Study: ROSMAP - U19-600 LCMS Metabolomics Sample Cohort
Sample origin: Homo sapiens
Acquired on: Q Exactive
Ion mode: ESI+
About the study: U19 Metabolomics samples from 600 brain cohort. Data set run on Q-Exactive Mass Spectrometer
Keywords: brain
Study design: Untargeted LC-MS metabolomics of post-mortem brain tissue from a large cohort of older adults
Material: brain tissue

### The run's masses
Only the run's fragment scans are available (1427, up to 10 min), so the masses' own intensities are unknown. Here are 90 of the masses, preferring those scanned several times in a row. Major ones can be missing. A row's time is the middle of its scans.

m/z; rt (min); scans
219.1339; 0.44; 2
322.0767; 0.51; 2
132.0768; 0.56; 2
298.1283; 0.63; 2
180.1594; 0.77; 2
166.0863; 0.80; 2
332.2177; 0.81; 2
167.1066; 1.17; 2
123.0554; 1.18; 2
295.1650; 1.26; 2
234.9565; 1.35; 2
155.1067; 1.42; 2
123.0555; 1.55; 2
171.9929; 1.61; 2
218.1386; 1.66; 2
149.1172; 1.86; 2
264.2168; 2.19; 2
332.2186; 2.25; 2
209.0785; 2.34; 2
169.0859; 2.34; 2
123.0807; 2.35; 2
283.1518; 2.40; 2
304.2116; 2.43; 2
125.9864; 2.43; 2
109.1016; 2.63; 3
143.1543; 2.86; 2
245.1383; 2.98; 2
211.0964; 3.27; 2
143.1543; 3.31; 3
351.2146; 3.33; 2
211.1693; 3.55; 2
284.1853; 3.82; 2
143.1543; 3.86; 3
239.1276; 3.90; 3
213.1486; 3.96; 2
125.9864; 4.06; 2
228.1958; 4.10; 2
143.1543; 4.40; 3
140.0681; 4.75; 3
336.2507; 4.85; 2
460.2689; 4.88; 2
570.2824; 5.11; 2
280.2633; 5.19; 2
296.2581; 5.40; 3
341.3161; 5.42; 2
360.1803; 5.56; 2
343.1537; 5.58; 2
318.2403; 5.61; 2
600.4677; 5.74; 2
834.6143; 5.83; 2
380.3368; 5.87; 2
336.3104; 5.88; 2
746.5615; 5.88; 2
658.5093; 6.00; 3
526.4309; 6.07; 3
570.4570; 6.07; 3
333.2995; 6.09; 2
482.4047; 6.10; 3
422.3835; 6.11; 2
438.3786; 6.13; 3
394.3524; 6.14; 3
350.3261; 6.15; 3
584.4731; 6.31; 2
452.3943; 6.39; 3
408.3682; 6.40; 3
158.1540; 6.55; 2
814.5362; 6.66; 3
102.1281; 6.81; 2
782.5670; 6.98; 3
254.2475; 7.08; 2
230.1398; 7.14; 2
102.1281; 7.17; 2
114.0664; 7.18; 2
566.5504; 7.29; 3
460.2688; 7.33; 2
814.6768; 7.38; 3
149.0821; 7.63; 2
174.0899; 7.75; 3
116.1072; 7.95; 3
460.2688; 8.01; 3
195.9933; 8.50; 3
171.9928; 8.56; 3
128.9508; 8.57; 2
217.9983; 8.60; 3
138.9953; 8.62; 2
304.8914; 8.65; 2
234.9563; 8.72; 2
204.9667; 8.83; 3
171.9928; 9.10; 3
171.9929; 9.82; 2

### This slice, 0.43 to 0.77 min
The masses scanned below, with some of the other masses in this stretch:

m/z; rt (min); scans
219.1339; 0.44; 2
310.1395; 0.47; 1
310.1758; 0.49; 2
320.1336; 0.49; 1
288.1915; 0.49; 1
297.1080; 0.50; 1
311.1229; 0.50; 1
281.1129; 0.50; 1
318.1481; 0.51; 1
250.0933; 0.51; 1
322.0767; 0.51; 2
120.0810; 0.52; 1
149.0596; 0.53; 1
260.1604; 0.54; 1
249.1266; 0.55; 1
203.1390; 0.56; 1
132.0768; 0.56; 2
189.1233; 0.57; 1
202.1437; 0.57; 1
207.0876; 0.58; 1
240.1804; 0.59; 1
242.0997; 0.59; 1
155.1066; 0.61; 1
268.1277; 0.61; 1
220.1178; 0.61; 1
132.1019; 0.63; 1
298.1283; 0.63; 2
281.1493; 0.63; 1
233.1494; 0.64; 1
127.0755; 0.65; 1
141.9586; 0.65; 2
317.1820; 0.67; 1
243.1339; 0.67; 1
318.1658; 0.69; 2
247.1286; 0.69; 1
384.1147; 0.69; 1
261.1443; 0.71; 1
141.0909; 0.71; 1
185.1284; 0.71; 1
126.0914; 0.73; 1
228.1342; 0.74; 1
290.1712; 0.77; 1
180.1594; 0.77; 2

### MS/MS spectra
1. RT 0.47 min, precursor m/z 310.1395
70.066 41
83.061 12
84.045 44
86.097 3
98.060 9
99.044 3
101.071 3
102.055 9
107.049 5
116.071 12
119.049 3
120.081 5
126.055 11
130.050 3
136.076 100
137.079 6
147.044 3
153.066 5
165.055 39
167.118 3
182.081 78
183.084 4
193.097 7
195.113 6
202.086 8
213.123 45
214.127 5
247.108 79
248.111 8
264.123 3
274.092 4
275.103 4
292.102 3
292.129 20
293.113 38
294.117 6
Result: [M+H]+ of C14H19N3O5; a weak lead is Gln-Tyr, NC(=O)CCC(N)C(=O)NC(Cc1ccc(O)cc1)C(=O)O or something close to it. Likely class: Carboxylic acids and derivatives.
Peak formulas, by exact mass: 70.066 C4H8N+; 83.061 C4H7N2+; 84.045 C4H6NO+; 98.060 C5H8NO+; 102.055 C4H8NO2+; 107.049 C7H7O+; 116.071 C5H10NO2+; 120.081 C8H10N+; 126.055 C6H8NO2+; 136.076 C8H10NO+; 153.066 C7H9N2O2+; 165.055 C9H9O3+; 182.081 C9H12NO3+; 193.097 C10H13N2O2+; 195.113 C10H15N2O2+; 202.086 C12H12NO2+; 213.123 C10H17N2O3+ (loss of C4H3NO2); 247.108 C13H15N2O3+ (loss of CH5NO2); 292.129 C14H18N3O4+ (loss of H2O); 293.113 C14H17N2O5+ (loss of NH3)

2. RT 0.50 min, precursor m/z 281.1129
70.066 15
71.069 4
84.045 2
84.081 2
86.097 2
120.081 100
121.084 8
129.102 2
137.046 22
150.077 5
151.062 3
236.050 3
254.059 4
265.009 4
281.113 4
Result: [M+H]+ of C13H16N2O5; a weak lead is H-phe-asp-oh, NC(Cc1ccccc1)C(=O)NC(CC(=O)O)C(=O)O or something close to it. Likely class: Carboxylic acids and derivatives.
Peak formulas, by exact mass: 70.066 C4H8N+; 120.081 C8H10N+; 281.113 C13H17N2O5+ (precursor)

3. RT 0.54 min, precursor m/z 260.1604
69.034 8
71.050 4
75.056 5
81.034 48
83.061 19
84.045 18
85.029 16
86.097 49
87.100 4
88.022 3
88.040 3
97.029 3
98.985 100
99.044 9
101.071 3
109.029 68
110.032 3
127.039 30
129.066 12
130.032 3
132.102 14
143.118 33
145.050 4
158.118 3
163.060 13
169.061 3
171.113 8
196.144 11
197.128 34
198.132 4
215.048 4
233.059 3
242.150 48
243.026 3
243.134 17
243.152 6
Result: Likely formula C11H21N3O4 ([M+H]+, ion C11H22N3O4+). Likely class: Carboxylic acids and derivatives.
Ranked candidates for C11H21N3O4 [M+H]+: Gln-Leu, CC(C)CC(NC(=O)C(N)CCC(N)=O)C(=O)O (15%); other (85%)
Peak formulas, by exact mass: 69.034 C4H5O+; 75.056 C2H7N2O+; 81.034 C5H5O+; 83.061 C4H7N2+; 84.045 C4H6NO+; 85.029 C4H5O2+; 86.097 C5H12N+; 99.044 C5H7O2+; 109.029 C6H5O2+; 127.039 C6H7O3+; 129.066 C5H9N2O2+; 132.102 C6H14NO2+; 143.118 C7H15N2O+; 171.113 C8H15N2O2+ (loss of C3H7NO2); 196.144 C10H18N3O+ (loss of CH2O2 + H2O); 197.128 C10H17N2O2+ (loss of CH5NO2); 242.150 C11H20N3O3+ (loss of H2O); 243.134 C11H19N2O4+ (loss of NH3)

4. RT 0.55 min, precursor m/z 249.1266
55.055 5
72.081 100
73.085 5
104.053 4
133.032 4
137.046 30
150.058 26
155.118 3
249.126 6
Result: [M+H]+ of C10H20N2O3S; probably CSCCC(NC(=O)C(N)C(C)C)C(=O)O or a near isomer. Likely class: Carboxylic acids and derivatives.
Peak formulas, by exact mass: 55.055 C4H7+; 72.081 C4H10N+; 104.053 C4H10NS+; 133.032 C5H9O2S+; 150.058 C5H12NO2S+ (loss of C5H9NO); 249.126 C10H21N2O3S+ (precursor)

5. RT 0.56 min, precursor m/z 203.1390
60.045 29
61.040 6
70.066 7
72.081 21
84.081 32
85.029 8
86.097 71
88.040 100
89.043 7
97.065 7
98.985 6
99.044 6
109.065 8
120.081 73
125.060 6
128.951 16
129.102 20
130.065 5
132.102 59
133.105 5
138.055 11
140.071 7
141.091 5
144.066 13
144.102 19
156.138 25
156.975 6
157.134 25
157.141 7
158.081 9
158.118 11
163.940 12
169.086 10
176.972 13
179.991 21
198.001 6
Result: Likely formula C9H18N2O3 ([M+H]+, ion C9H19N2O3+). Likely class: Carboxylic acids and derivatives.
Peak formulas, by exact mass: 60.045 C2H6NO+; 70.066 C4H8N+; 72.081 C4H10N+; 84.081 C5H10N+; 85.029 C4H5O2+; 86.097 C5H12N+; 88.040 C3H6NO2+; 97.065 C6H9O+; 99.044 C5H7O2+; 109.065 C7H9O+; 120.081 C8H10N+; 125.060 C7H9O2+; 129.102 C6H13N2O+ (loss of C3H6O2); 132.102 C6H14NO2+ (loss of C3H5NO); 140.071 C7H10NO2+; 141.091 C8H13O2+ (loss of CH6N2O); 144.066 C6H10NO3+ (loss of C3H9N); 144.102 C7H14NO2+ (loss of C2H5NO); 157.134 C8H17N2O+ (loss of CH2O2); 158.081 C7H12NO3+ (loss of C2H7N); 158.118 C8H16NO2+ (loss of CH3NO)

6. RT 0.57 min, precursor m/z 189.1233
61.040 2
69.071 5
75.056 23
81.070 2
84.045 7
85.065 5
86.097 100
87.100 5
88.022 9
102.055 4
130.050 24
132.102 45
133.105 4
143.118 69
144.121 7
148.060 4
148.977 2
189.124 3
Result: Likely formula C8H16N2O3 ([M+H]+, ion C8H17N2O3+). Likely class: Carboxylic acids and derivatives.
Ranked candidates for C8H16N2O3 [M+H]+: Gly-Ile, CCC(C)C(NC(=O)CN)C(=O)O (15%); Gly-Leu, CC(C)CC(NC(=O)CN)C(=O)O (12%); other (73%)
Peak formulas, by exact mass: 69.071 C5H9+; 75.056 C2H7N2O+; 84.045 C4H6NO+; 85.065 C5H9O+; 86.097 C5H12N+; 102.055 C4H8NO2+ (loss of C4H9NO); 130.050 C5H8NO3+ (loss of C3H9N); 132.102 C6H14NO2+ (loss of C2H3NO); 143.118 C7H15N2O+ (loss of CH2O2); 189.124 C8H17N2O3+ (precursor)

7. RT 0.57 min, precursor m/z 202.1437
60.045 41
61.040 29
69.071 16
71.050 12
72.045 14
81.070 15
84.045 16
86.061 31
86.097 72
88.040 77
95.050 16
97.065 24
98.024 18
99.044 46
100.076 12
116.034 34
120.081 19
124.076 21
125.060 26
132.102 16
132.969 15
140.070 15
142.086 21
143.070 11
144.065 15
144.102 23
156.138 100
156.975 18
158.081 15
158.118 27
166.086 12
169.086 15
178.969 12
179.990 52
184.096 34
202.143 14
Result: Likely formula C10H19NO3 ([M+H]+, ion C10H20NO3+). Likely class: Carboxylic acids and derivatives.
Peak formulas, by exact mass: 60.045 C2H6NO+; 69.071 C5H9+; 71.050 C4H7O+; 72.045 C3H6NO+; 81.070 C6H9+; 84.045 C4H6NO+; 86.061 C4H8NO+; 86.097 C5H12N+; 88.040 C3H6NO2+; 95.050 C6H7O+; 97.065 C6H9O+; 98.024 C4H4NO2+; 99.044 C5H7O2+; 100.076 C5H10NO+; 116.034 C4H6NO3+ (loss of C6H14); 120.081 C8H10N+; 124.076 C7H10NO+; 125.060 C7H9O2+; 132.102 C6H14NO2+ (loss of C4H6O); 140.070 C7H10NO2+; 142.086 C7H12NO2+ (loss of C3H8O); 143.070 C7H11O3+ (loss of C3H9N); 144.065 C6H10NO3+ (loss of C4H10); 144.102 C7H14NO2+ (loss of C3H6O); 156.138 C9H18NO+ (loss of CH2O2); 158.081 C7H12NO3+ (loss of C3H8); 158.118 C8H16NO2+ (loss of C2H4O); 202.143 C10H20NO3+ (precursor)

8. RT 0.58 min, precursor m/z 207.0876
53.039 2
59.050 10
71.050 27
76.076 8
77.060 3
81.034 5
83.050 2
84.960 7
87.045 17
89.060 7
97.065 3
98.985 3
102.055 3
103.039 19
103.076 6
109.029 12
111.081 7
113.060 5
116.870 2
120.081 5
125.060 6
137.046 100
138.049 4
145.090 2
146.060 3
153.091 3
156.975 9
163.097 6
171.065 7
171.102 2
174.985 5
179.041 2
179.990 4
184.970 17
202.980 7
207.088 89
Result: Likely formula C9H10N4O2 ([M+H]+, ion C9H11N4O2+).
Ranked candidates for C9H10N4O2 [M+H]+: CC(=O)CCn1cnc2c(=O)[nH]cnc21 (in silico) (9%); CC(=O)CCn1cnc2nc[nH]c(=O)c21 (in silico) (5%); 9-(oxolan-2-yl)-1H-purin-6-one, O=c1[nH]cnc2c1ncn2C1CCCO1 (4%); 9-[(Z)-4-hydroxybut-2-enyl]-1H-purin-6-one, O=c1[nH]cnc2c1ncn2CC=CCO (3%); other (79%)
Peak formulas, by exact mass: 59.050 C3H7O+; 71.050 C4H7O+; 81.034 C5H5O+; 87.045 C4H7O2+; 109.029 C6H5O2+ (loss of C3H6N4); 111.081 C7H11O+ (loss of C2N4O); 113.060 C6H9O2+ (loss of C3H2N4); 120.081 C8H10N+ (loss of CHN3O2); 125.060 C7H9O2+ (loss of C2H2N4); 137.046 C5H5N4O+ (loss of C4H6O); 207.088 C9H11N4O2+ (precursor)

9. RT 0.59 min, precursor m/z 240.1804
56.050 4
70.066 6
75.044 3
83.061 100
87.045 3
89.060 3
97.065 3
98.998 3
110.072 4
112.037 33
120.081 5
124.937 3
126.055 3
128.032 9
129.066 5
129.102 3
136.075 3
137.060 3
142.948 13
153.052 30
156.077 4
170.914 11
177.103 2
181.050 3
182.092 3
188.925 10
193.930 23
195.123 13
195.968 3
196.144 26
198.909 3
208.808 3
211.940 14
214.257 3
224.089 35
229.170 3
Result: Composition C10H26NO5+; not identified further. This scan alone may not settle the call. Much of the strong signal is not assigned to this ion.

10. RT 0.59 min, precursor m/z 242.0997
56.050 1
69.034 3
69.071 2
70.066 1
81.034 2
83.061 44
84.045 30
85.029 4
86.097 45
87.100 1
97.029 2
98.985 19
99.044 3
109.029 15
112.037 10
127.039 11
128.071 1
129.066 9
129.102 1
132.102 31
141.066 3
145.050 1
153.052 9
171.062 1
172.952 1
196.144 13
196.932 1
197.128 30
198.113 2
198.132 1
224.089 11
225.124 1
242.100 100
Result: [M+Na]+ of C9H17NO5, probably pantothenic acid, CC(C)(CO)C(O)C(=O)NCCC(=O)O.
Ranked candidates for C9H17NO5 [M+Na]+: pantothenic acid, CC(C)(CO)C(O)C(=O)NCCC(=O)O (72%); other (28%)
Peak formulas, by exact mass: 69.034 C4H5O+; 81.034 C5H5O+; 84.045 C4H6NO+; 85.029 C4H5O2+; 86.097 C5H12N+; 97.029 C5H5O2+; 99.044 C5H7O2+; 109.029 C6H5O2+; 112.037 C3H7NNaO2+; 127.039 C6H7O3+; 132.102 C6H14NO2+; 153.052 C6H10NaO3+ (loss of C3H7NO2); 224.089 C9H15NNaO4+ (loss of H2O); 242.100 C9H17NNaO5+ (precursor)

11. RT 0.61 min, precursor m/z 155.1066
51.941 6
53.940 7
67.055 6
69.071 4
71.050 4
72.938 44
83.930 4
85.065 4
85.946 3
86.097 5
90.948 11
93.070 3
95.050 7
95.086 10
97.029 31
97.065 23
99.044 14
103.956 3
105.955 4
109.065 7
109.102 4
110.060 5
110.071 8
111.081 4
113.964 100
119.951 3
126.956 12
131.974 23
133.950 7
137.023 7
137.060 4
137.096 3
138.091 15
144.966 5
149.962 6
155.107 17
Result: Likely formula C9H14O2 ([M+H]+, ion C9H15O2+). Much of the strong signal is not assigned to this ion.

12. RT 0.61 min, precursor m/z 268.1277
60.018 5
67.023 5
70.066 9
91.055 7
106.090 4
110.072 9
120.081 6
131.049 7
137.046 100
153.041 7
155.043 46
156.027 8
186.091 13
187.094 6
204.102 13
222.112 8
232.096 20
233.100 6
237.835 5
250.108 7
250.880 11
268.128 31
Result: Ion formula probably C10H19N3NaO4+. This ion alone may not settle the call.
Peak formulas, by exact mass: 70.066 C4H8N+; 91.055 C7H7+; 110.072 C5H8N3+; 120.081 C8H10N+; 131.049 C9H7O+; 155.043 C4H8N2NaO3+; 156.027 C4H7NNaO4+; 268.128 C10H19N3NaO4+ (precursor)

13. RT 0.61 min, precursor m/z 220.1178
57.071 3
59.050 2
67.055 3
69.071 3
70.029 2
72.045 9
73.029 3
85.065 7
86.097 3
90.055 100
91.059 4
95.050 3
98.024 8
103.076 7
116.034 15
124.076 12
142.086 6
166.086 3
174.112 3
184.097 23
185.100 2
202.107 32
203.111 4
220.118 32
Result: Appears at about the same time as scan 10, and the two masses fit one molecule, C9H17NO5, as [M+Na]+ there and [M+H]+ here. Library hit: pantothenic acid; C9H17NO5; [M+H]+; CC(C)(CO)C(O)C(=O)NCCC(=O)O.
Peak formulas, by exact mass: 57.071 C4H9+; 59.050 C3H7O+; 67.055 C5H7+; 69.071 C5H9+; 70.029 C3H4NO+; 72.045 C3H6NO+; 73.029 C3H5O2+; 85.065 C5H9O+; 86.097 C5H12N+; 90.055 C3H8NO2+; 95.050 C6H7O+; 98.024 C4H4NO2+; 103.076 C5H11O2+ (piece *C(O)C(C)(C)CO); 116.034 C4H6NO3+ (piece *C(=O)NCCC(=O)O); 124.076 C7H10NO+; 142.086 C7H12NO2+ (loss of C2H6O3); 166.086 C9H12NO2+ (loss of 3 H2O); 174.112 C8H16NO3+ (loss of CH2O2); 184.097 C9H14NO3+ (loss of 2 H2O); 202.107 C9H16NO4+ (loss of H2O); 220.118 C9H18NO5+ (precursor)

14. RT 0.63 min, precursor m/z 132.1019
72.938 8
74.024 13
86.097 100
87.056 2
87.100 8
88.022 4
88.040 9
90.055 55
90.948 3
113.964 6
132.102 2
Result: Likely formula C6H13NO2 ([M+H]+, ion C6H14NO2+). Likely class: Carboxylic acids and derivatives.
Peak formulas, by exact mass: 74.024 C2H4NO2+ (loss of C4H10); 86.097 C5H12N+ (loss of CH2O2); 88.040 C3H6NO2+ (loss of C3H8); 90.055 C3H8NO2+ (loss of C3H6); 132.102 C6H14NO2+ (precursor)

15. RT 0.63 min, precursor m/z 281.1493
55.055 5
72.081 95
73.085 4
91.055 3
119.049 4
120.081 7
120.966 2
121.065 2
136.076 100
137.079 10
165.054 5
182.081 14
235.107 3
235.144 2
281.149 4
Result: [M+H]+ of C14H20N2O4; a weak lead is Val-Tyr, CC(C)C(N)C(=O)NC(Cc1ccc(O)cc1)C(=O)O or something close to it. Likely class: Carboxylic acids and derivatives.
Ranked candidates for C14H20N2O4 [M+H]+: Val-Tyr, CC(C)C(N)C(=O)NC(Cc1ccc(O)cc1)C(=O)O (22%); Tyrosyl-Valine, CC(C)C(NC(=O)C(N)Cc1ccc(O)cc1)C(=O)O (5%); other (73%)
Peak formulas, by exact mass: 55.055 C4H7+; 72.081 C4H10N+; 120.081 C8H10N+; 136.076 C8H10NO+; 165.054 C9H9O3+; 182.081 C9H12NO3+ (loss of C5H9NO); 281.149 C14H21N2O4+ (precursor)

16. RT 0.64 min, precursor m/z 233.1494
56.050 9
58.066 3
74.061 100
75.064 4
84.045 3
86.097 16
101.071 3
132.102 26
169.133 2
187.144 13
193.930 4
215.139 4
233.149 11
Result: Likely formula C10H20N2O4 ([M+H]+, ion C10H21N2O4+).
Peak formulas, by exact mass: 56.050 C3H6N+; 74.061 C3H8NO+; 86.097 C5H12N+; 132.102 C6H14NO2+; 187.144 C9H19N2O2+ (loss of CH2O2); 215.139 C10H19N2O3+ (loss of H2O); 233.149 C10H21N2O4+ (precursor)

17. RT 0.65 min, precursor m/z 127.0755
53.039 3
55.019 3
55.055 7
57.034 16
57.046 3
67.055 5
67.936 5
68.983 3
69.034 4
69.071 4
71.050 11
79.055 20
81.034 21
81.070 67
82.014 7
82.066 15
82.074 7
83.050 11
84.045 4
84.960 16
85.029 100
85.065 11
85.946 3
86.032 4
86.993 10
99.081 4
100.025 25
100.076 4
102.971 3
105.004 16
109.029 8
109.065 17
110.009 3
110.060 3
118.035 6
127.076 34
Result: Composition C7H11O2+; not identified further.
Peak formulas, by exact mass: 55.055 C4H7+ (loss of C3H4O2); 57.034 C3H5O+ (loss of C4H6O); 67.055 C5H7+ (loss of C2H4O2); 69.034 C4H5O+ (loss of C3H6O); 69.071 C5H9+ (loss of C2H2O2); 71.050 C4H7O+ (loss of C3H4O); 79.055 C6H7+ (loss of CH4O2); 81.034 C5H5O+ (loss of C2H6O); 81.070 C6H9+ (loss of CH2O2); 83.050 C5H7O+ (loss of C2H4O); 85.029 C4H5O2+ (loss of C3H6); 85.065 C5H9O+ (loss of C2H2O); 99.081 C6H11O+ (loss of CO); 109.065 C7H9O+ (loss of H2O); 127.076 C7H11O2+ (precursor)

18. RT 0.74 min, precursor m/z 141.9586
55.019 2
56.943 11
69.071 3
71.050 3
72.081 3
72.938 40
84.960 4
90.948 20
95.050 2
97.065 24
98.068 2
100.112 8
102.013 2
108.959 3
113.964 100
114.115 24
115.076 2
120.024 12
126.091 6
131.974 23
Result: Likely inorganic or metal-containing ion.

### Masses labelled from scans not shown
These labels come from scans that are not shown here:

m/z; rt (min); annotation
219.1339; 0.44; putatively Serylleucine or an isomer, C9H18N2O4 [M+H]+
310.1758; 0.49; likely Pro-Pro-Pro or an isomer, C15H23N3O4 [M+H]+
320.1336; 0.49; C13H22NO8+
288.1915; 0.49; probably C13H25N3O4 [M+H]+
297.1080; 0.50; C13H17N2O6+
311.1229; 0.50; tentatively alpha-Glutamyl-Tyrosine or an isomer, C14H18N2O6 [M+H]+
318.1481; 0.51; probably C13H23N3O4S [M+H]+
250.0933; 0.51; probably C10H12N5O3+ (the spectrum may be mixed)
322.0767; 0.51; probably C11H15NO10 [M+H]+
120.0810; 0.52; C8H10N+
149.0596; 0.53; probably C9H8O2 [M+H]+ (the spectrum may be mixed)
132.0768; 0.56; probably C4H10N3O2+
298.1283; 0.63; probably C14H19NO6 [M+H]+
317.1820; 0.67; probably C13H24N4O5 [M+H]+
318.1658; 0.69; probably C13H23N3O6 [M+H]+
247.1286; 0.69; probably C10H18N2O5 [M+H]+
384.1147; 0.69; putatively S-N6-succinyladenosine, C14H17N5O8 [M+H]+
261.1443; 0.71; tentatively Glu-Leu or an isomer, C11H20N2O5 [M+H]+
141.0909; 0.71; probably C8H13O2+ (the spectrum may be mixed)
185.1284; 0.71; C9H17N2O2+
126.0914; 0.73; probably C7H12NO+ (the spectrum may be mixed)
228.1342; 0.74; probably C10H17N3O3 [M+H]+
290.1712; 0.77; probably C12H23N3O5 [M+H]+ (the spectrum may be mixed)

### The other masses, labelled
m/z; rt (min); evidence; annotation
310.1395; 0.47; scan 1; tentatively Gln-Tyr or an isomer, C14H19N3O5 [M+H]+
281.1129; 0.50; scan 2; tentatively H-phe-asp-oh or an isomer, C13H16N2O5 [M+H]+
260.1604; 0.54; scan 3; probably C11H21N3O4 [M+H]+
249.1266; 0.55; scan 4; likely CSCCC(NC(=O)C(N)C(C)C)C(=O)O or an isomer, C10H20N2O3S [M+H]+
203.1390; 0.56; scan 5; probably C9H18N2O3 [M+H]+
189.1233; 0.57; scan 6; probably C8H16N2O3 [M+H]+
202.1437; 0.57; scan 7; probably C10H19NO3 [M+H]+
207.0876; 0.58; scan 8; probably C9H10N4O2 [M+H]+
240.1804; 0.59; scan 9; probably C10H26NO5+ (the spectrum may be mixed)
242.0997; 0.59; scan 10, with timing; probably [M+Na]+ of the molecule that gives 220.1178 (putatively pantothenic acid)
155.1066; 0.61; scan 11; probably C9H14O2 [M+H]+ (the spectrum may be mixed)
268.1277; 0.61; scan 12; tentatively C10H19N3NaO4+
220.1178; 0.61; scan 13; putatively pantothenic acid, C9H17NO5 [M+H]+
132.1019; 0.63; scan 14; probably C6H13NO2 [M+H]+
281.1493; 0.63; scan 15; tentatively Val-Tyr or an isomer, C14H20N2O4 [M+H]+
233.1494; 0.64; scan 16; probably C10H20N2O4 [M+H]+
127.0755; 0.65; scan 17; C7H11O2+
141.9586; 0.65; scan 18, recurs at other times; probably an inorganic or metal-containing ion (perhaps background, or a peak's tail)
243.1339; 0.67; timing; probably [M+H-H2O]+ of the molecule that gives 261.1443 (tentatively Glu-Leu or an isomer)
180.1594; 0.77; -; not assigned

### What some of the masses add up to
- At 0.61 min, 2 masses probably come from one molecule, putatively pantothenic acid (C9H17NO5): 220.1178 [M+H]+ and 242.0997 [M+Na]+.
- At 0.71 min, 2 masses probably come from one molecule, tentatively Glu-Leu or an isomer (C11H20N2O5): 261.1443 [M+H]+ and 243.1339 [M+H-H2O]+.